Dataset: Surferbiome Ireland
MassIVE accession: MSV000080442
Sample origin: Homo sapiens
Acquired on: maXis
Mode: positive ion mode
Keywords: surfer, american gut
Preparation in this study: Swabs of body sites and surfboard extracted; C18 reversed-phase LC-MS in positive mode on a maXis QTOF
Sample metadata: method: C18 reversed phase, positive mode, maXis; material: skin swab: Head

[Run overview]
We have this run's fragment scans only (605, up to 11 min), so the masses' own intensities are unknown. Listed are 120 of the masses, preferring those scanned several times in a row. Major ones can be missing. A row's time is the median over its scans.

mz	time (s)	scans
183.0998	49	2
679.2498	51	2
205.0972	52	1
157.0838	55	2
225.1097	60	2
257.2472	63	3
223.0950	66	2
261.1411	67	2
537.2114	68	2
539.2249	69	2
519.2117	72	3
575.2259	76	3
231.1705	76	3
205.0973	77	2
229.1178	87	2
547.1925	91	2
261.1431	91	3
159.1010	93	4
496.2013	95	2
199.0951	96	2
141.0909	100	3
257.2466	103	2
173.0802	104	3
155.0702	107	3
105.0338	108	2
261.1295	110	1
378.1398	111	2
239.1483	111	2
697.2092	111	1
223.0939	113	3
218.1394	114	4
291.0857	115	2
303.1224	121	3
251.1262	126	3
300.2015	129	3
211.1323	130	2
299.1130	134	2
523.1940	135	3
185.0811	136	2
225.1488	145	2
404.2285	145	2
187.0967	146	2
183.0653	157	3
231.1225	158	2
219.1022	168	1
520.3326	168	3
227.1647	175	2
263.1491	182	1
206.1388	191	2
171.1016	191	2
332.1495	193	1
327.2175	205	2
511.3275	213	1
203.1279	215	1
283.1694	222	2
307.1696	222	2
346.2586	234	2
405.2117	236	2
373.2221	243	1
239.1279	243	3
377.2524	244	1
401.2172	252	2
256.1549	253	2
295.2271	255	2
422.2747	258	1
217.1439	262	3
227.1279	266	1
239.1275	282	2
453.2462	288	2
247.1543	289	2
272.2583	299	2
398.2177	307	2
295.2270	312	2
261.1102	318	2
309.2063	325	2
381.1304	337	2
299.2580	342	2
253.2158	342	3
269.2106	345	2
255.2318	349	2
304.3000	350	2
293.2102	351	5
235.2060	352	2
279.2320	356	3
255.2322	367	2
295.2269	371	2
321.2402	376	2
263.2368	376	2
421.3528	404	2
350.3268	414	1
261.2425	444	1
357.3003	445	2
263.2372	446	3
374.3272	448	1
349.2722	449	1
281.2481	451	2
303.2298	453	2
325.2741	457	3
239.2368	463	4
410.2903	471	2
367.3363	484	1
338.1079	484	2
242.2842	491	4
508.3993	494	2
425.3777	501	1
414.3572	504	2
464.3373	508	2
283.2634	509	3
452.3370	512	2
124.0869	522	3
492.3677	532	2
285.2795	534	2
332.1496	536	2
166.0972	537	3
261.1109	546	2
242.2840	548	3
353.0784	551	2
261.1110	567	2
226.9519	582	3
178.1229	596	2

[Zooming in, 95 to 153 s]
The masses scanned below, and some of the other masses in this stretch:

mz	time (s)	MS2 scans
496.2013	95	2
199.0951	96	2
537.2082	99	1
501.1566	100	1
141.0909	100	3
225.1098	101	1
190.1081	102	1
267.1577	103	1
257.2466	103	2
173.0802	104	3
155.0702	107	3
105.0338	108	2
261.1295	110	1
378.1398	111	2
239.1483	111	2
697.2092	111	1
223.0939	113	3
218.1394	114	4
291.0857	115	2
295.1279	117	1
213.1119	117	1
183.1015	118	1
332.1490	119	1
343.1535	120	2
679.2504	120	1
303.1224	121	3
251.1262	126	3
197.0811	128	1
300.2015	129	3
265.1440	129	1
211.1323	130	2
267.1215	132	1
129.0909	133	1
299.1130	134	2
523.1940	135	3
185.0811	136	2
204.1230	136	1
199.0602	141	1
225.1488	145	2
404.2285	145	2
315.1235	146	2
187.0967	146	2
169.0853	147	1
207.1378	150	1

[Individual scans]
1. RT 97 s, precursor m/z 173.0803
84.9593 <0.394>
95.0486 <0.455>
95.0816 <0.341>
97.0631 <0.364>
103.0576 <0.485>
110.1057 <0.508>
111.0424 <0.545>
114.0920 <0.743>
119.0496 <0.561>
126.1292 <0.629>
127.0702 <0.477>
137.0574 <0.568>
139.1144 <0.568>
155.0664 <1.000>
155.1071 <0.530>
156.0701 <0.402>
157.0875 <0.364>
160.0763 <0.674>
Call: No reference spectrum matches. No formula scored well.

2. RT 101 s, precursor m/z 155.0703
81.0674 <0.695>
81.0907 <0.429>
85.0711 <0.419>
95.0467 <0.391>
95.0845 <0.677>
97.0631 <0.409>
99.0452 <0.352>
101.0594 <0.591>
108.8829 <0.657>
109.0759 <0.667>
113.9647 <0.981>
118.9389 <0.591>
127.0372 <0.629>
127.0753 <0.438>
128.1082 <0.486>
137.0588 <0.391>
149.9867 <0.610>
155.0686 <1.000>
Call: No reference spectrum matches. No formula scored well. Neutral losses: H2O to 137.0588, CO to 127.0753. By mass alone: 109.0759 C6H9N2+.

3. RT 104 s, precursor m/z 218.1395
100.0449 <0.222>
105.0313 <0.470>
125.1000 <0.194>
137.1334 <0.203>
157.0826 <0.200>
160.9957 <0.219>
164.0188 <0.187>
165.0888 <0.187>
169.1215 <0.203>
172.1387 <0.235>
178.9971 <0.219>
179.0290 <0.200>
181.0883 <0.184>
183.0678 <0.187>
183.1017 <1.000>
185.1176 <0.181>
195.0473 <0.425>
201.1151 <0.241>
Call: Tentative composition C10H20NO4+. Some main peaks are unassigned, so the spectrum may be mixed.

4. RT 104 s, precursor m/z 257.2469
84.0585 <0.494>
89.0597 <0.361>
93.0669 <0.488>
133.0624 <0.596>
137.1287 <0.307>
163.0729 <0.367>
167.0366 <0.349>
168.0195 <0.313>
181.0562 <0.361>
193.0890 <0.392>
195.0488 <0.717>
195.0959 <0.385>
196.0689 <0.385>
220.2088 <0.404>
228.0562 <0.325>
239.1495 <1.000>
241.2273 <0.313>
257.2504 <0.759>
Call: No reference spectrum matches. No formula scored well. By mass alone: 89.0597 C4H9O2+. Often a marker: 89.0597 (polyethylene glycol unit); isomers are possible.

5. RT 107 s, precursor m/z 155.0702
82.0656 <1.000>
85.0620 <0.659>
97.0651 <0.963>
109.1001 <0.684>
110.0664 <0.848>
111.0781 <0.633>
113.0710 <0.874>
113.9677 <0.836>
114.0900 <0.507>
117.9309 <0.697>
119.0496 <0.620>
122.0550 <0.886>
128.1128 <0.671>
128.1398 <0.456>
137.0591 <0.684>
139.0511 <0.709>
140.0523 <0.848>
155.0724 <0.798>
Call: The ion is C8H11O3+. A better scan would help confirm this. Some main peaks are unassigned, so the spectrum may be mixed.

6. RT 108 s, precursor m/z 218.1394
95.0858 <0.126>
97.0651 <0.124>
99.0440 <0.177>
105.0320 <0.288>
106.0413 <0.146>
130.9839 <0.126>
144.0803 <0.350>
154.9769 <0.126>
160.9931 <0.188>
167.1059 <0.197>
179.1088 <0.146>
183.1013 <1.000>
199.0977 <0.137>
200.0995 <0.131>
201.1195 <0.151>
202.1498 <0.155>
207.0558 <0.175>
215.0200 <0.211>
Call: The ion is C10H20NO4+.

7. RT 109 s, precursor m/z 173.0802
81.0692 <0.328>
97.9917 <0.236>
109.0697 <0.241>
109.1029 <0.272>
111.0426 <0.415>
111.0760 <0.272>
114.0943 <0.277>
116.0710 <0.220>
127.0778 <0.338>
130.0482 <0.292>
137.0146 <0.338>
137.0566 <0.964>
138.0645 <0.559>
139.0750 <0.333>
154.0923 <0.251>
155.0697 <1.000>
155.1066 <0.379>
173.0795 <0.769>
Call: Tentative composition C8H13O4+. A better scan would help confirm this.

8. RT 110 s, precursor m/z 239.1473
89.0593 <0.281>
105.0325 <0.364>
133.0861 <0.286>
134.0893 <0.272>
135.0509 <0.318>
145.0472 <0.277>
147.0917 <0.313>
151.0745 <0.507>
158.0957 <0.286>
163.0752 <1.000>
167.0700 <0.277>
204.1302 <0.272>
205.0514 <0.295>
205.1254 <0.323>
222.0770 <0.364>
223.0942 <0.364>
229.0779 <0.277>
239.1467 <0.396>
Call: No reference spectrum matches. No formula scored well. By mass alone: 89.0593 C4H9O2+. Often a marker: 89.0593 (polyethylene glycol unit); isomers are possible.

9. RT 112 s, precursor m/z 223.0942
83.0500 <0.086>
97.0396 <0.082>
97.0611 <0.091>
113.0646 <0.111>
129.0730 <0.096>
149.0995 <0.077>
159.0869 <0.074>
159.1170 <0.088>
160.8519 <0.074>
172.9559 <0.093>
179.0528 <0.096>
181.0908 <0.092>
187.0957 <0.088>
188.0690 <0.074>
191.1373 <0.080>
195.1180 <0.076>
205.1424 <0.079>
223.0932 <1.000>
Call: Tentative composition C10H16NaO4+.

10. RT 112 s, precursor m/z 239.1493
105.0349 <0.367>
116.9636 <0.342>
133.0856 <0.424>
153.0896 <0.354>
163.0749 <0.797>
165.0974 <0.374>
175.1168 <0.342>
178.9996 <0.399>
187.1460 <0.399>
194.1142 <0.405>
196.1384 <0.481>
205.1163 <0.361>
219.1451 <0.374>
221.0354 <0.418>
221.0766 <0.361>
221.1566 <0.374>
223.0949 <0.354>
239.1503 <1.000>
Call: Tentative composition C10H23O6+. This spectrum alone may not be enough to confirm it. Some main peaks are unassigned, so the spectrum may be mixed.

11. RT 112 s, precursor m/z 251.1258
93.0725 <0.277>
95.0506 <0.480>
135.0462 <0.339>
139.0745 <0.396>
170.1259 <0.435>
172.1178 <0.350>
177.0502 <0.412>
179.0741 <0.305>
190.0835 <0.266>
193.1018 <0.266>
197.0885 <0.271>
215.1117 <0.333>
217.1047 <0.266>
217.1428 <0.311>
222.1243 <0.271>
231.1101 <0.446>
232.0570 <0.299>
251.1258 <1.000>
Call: Tentative composition C12H20NaO4+. A better scan would help confirm this. Some main peaks are unassigned, so the spectrum may be mixed.

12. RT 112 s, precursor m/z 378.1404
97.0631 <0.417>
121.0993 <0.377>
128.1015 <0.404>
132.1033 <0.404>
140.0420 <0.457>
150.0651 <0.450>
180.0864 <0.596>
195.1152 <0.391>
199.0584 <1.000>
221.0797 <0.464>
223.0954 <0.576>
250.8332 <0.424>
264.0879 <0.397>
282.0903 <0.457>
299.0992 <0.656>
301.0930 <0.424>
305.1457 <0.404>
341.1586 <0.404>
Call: Tentative composition C15H24NO10+. Some main peaks are unassigned, so the spectrum may be mixed.

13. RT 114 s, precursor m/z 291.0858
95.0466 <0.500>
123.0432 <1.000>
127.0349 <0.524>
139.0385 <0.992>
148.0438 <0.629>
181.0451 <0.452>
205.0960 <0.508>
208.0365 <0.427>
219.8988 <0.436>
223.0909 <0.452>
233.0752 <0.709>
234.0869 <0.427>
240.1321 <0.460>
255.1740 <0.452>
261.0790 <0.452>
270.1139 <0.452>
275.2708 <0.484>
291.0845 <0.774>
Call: The ion is C15H15O6+. A better scan would help confirm this. Some main peaks are unassigned, so the spectrum may be mixed.

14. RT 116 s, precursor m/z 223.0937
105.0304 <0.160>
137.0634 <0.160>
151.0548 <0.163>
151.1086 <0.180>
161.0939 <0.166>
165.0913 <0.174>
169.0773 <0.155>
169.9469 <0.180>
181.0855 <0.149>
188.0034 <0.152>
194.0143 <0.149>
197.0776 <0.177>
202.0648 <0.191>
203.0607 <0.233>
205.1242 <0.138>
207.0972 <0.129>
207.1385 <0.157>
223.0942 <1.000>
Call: Tentative composition C10H16NaO4+. A better scan would help confirm this.

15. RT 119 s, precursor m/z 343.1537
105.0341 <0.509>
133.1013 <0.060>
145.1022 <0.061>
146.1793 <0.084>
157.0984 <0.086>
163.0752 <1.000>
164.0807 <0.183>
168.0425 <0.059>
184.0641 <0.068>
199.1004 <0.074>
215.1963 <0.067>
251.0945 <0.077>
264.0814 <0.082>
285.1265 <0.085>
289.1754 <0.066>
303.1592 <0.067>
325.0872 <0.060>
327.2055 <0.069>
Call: [M+H]+ of C20H22O5; probably Di(propylene glycol) dibenzoate, CC(COCC(C)OC(=O)c1ccccc1)OC(=O)c1ccccc1 or a near isomer.
Annotated peaks:
105.0341 C7H5O+
133.1013 C10H13+
145.1022 C11H13+
163.0752 C10H11O2+
Possible structures for C20H22O5 [M+H]+ (probability):
Di(propylene glycol) dibenzoate, CC(COCC(C)OC(=O)c1ccccc1)OC(=O)c1ccccc1 (0.43)
2-(2-benzoyloxypropoxy)propyl benzoate, CC(COC(=O)c1ccccc1)OCC(C)OC(=O)c1ccccc1 (0.19)
3-(3-benzoyloxypropoxy)propyl benzoate, O=C(OCCCOCCCOC(=O)c1ccccc1)c1ccccc1 (0.08)
other (0.30)

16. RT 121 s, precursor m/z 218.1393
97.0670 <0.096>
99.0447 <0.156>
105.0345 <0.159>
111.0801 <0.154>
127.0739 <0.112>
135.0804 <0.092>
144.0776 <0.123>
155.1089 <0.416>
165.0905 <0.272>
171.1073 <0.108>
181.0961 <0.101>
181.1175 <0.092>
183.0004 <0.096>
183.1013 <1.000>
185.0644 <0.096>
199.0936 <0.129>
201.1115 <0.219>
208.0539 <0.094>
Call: The ion is C10H20NO4+.
Annotated peaks:
99.0447 C5H7O2+
105.0345 C7H5O+
111.0801 C7H11O+
135.0804 C9H11O+
165.0905 C10H13O2+ loss of 2 H2O + NH3
183.1013 C10H15O3+ loss of H2O + NH3
201.1115 C10H17O4+ loss of NH3

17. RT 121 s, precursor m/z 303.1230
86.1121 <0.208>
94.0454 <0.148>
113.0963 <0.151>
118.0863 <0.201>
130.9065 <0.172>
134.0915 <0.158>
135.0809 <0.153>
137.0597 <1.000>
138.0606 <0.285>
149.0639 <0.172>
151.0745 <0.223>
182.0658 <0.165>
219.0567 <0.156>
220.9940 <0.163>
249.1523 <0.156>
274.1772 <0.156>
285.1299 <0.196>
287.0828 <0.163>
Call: Tentative composition C17H19O5+. Some main peaks are unassigned, so the spectrum may be mixed.

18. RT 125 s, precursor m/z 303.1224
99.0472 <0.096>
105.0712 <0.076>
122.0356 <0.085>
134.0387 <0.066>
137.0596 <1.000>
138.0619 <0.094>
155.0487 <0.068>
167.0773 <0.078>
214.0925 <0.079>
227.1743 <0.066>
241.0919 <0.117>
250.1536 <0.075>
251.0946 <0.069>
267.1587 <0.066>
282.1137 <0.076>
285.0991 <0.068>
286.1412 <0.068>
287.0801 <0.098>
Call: Tentative composition C17H19O5+. A better scan would help confirm this.
Annotated peaks:
137.0596 C8H9O2+
155.0487 C11H7O+

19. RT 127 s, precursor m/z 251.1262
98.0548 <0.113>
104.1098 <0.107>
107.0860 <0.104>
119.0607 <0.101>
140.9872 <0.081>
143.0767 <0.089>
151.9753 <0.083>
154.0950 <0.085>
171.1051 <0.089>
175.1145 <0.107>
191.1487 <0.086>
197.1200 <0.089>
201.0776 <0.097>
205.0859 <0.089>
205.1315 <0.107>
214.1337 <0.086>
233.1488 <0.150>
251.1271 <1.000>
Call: Tentative composition C12H20NaO4+. A better scan would help confirm this.

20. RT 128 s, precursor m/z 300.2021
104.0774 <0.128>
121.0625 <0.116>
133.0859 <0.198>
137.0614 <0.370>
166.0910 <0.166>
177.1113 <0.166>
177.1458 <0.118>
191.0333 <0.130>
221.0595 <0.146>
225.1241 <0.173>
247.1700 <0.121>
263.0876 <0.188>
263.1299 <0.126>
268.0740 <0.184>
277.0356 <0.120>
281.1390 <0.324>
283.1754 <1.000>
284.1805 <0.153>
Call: The ion is C12H30NO7+. A better scan would help confirm this. Some main peaks are unassigned, so the spectrum may be mixed.

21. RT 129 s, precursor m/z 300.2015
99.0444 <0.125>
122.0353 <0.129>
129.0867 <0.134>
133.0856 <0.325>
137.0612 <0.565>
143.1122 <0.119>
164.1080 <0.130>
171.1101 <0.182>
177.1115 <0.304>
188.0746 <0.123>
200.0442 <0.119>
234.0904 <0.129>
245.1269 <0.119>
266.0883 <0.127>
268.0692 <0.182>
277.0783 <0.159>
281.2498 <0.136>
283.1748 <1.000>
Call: Tentative composition C12H30NO7+. A better scan would help confirm this. Some main peaks are unassigned, so the spectrum may be mixed.

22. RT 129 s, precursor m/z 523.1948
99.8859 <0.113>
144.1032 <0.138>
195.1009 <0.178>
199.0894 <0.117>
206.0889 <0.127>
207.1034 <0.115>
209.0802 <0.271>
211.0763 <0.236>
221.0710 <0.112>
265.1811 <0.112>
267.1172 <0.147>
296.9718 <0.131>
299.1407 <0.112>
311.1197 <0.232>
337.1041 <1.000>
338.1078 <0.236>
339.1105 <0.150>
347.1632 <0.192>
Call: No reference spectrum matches. No formula scored well. Neutral losses: C6H8O6 to 347.1632, C12H20O10 to 199.0894.

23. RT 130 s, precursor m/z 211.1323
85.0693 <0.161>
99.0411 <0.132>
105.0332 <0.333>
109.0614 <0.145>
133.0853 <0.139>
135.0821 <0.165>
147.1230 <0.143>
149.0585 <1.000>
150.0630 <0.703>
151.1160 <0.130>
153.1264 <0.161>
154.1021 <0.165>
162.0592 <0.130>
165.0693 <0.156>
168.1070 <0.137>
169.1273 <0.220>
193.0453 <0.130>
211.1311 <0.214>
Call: The ion is C12H19O3+. A better scan would help confirm this. Some main peaks are unassigned, so the spectrum may be mixed.

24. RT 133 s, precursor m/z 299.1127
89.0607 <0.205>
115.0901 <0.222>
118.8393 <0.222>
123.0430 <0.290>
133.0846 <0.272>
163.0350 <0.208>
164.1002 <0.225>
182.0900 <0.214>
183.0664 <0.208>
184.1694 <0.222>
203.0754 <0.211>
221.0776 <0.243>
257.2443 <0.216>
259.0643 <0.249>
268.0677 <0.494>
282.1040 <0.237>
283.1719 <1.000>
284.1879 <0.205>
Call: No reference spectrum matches. No formula scored well. By mass alone: 89.0607 C4H9O2+. Often a marker: 89.0607 (polyethylene glycol unit); isomers are possible.

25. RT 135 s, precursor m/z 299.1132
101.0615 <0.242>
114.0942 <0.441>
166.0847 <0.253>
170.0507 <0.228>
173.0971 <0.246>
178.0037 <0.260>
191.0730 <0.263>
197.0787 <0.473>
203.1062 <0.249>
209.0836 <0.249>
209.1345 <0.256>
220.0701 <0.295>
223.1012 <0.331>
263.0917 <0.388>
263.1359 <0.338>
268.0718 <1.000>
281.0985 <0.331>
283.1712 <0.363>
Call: Tentative composition C14H19O7+. Some main peaks are unassigned, so the spectrum may be mixed.

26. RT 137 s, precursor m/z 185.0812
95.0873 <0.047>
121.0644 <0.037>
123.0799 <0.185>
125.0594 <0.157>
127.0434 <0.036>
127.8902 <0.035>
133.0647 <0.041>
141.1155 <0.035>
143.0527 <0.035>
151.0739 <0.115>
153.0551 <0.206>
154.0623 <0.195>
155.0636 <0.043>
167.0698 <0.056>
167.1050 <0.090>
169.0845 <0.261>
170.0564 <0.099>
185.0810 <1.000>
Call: The ion is C9H13O4+.

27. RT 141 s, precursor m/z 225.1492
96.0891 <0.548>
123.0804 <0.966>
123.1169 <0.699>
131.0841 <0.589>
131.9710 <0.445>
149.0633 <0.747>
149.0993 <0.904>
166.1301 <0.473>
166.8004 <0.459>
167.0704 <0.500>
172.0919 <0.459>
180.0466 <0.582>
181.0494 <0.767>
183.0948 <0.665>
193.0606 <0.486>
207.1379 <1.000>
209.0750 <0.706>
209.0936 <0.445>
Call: The ion is C13H21O3+. Some main peaks are unassigned, so the spectrum may be mixed.

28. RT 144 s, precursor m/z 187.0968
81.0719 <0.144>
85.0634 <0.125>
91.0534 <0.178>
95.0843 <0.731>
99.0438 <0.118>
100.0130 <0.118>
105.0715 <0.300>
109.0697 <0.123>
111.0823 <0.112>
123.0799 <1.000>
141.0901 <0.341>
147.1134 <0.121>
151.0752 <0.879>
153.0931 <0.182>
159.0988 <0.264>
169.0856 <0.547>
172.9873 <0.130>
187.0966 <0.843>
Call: Likely formula C9H14O4 ([M+H]+, ion C9H15O4+).
Annotated peaks:
91.0534 C7H7+
99.0438 C5H7O2+ loss of C4H8O2
123.0799 C8H11O+ loss of CH2O2 + H2O
141.0901 C8H13O2+ loss of CH2O2
151.0752 C9H11O2+ loss of 2 H2O
169.0856 C9H13O3+ loss of H2O
187.0966 C9H15O4+ (precursor)

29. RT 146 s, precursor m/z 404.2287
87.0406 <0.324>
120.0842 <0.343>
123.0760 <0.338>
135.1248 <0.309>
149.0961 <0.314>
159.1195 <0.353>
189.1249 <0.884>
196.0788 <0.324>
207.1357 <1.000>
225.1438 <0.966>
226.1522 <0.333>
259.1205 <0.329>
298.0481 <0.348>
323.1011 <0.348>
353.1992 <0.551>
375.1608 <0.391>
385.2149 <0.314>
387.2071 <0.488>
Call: The ion is C19H34NO8+. A better scan would help confirm this. Some main peaks are unassigned, so the spectrum may be mixed.

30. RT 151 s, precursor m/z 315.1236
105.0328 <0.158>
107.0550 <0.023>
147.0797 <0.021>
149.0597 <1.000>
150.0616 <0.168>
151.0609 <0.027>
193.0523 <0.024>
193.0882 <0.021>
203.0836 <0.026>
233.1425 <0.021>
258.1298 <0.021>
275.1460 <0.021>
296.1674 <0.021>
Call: Likely formula C18H18O5 ([M+H]+, ion C18H19O5+). A better scan would help confirm this.
Annotated peaks:
105.0328 C7H5O+
149.0597 C9H9O2+
Possible structures for C18H18O5 [M+H]+ (probability):
Diethylene glycol dibenzoate, O=C(OCCOCCOC(=O)c1ccccc1)c1ccccc1 (0.28)
other (0.72)

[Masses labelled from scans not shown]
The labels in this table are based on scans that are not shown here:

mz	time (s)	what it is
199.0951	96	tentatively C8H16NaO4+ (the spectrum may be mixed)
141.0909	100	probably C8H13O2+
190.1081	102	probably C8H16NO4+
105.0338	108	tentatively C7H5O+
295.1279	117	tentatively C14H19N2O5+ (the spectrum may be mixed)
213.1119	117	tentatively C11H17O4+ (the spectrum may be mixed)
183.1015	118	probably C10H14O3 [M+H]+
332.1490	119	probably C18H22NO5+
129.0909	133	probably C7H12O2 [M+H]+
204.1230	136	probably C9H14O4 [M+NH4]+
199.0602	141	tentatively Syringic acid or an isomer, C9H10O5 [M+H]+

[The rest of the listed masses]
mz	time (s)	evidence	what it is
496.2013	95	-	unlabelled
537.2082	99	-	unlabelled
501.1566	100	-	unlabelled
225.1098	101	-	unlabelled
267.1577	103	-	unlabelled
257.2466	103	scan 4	unlabelled
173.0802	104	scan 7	tentatively C8H13O4+
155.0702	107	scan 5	probably C8H11O3+ (the spectrum may be mixed)
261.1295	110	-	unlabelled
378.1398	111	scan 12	tentatively C15H24NO10+ (the spectrum may be mixed)
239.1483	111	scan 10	tentatively C10H23O6+ (the spectrum may be mixed)
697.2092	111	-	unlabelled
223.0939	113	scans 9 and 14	tentatively C10H16NaO4+
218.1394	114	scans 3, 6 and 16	tentatively C10H20NO4+ (the spectrum may be mixed)
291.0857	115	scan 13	probably C15H15O6+ (the spectrum may be mixed)
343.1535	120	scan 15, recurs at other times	likely Di(propylene glycol) dibenzoate or an isomer, C20H22O5 [M+H]+, usually a lab contaminant (perhaps background, or a peak's tail)
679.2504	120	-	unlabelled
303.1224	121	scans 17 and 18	tentatively C17H19O5+ (the spectrum may be mixed)
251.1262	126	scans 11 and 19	tentatively C12H20NaO4+ (the spectrum may be mixed)
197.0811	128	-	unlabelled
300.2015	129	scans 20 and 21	probably C12H30NO7+ (the spectrum may be mixed)
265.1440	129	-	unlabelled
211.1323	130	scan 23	probably C12H19O3+ (the spectrum may be mixed)
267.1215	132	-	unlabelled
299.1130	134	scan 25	tentatively C14H19O7+ (the spectrum may be mixed)
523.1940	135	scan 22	unlabelled
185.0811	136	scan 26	probably C9H13O4+
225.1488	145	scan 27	probably C13H21O3+ (the spectrum may be mixed)
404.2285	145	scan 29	probably C19H34NO8+ (the spectrum may be mixed)
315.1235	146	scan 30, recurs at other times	probably C18H18O5 [M+H]+ (perhaps background, or a peak's tail)
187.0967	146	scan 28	probably C9H14O4 [M+H]+
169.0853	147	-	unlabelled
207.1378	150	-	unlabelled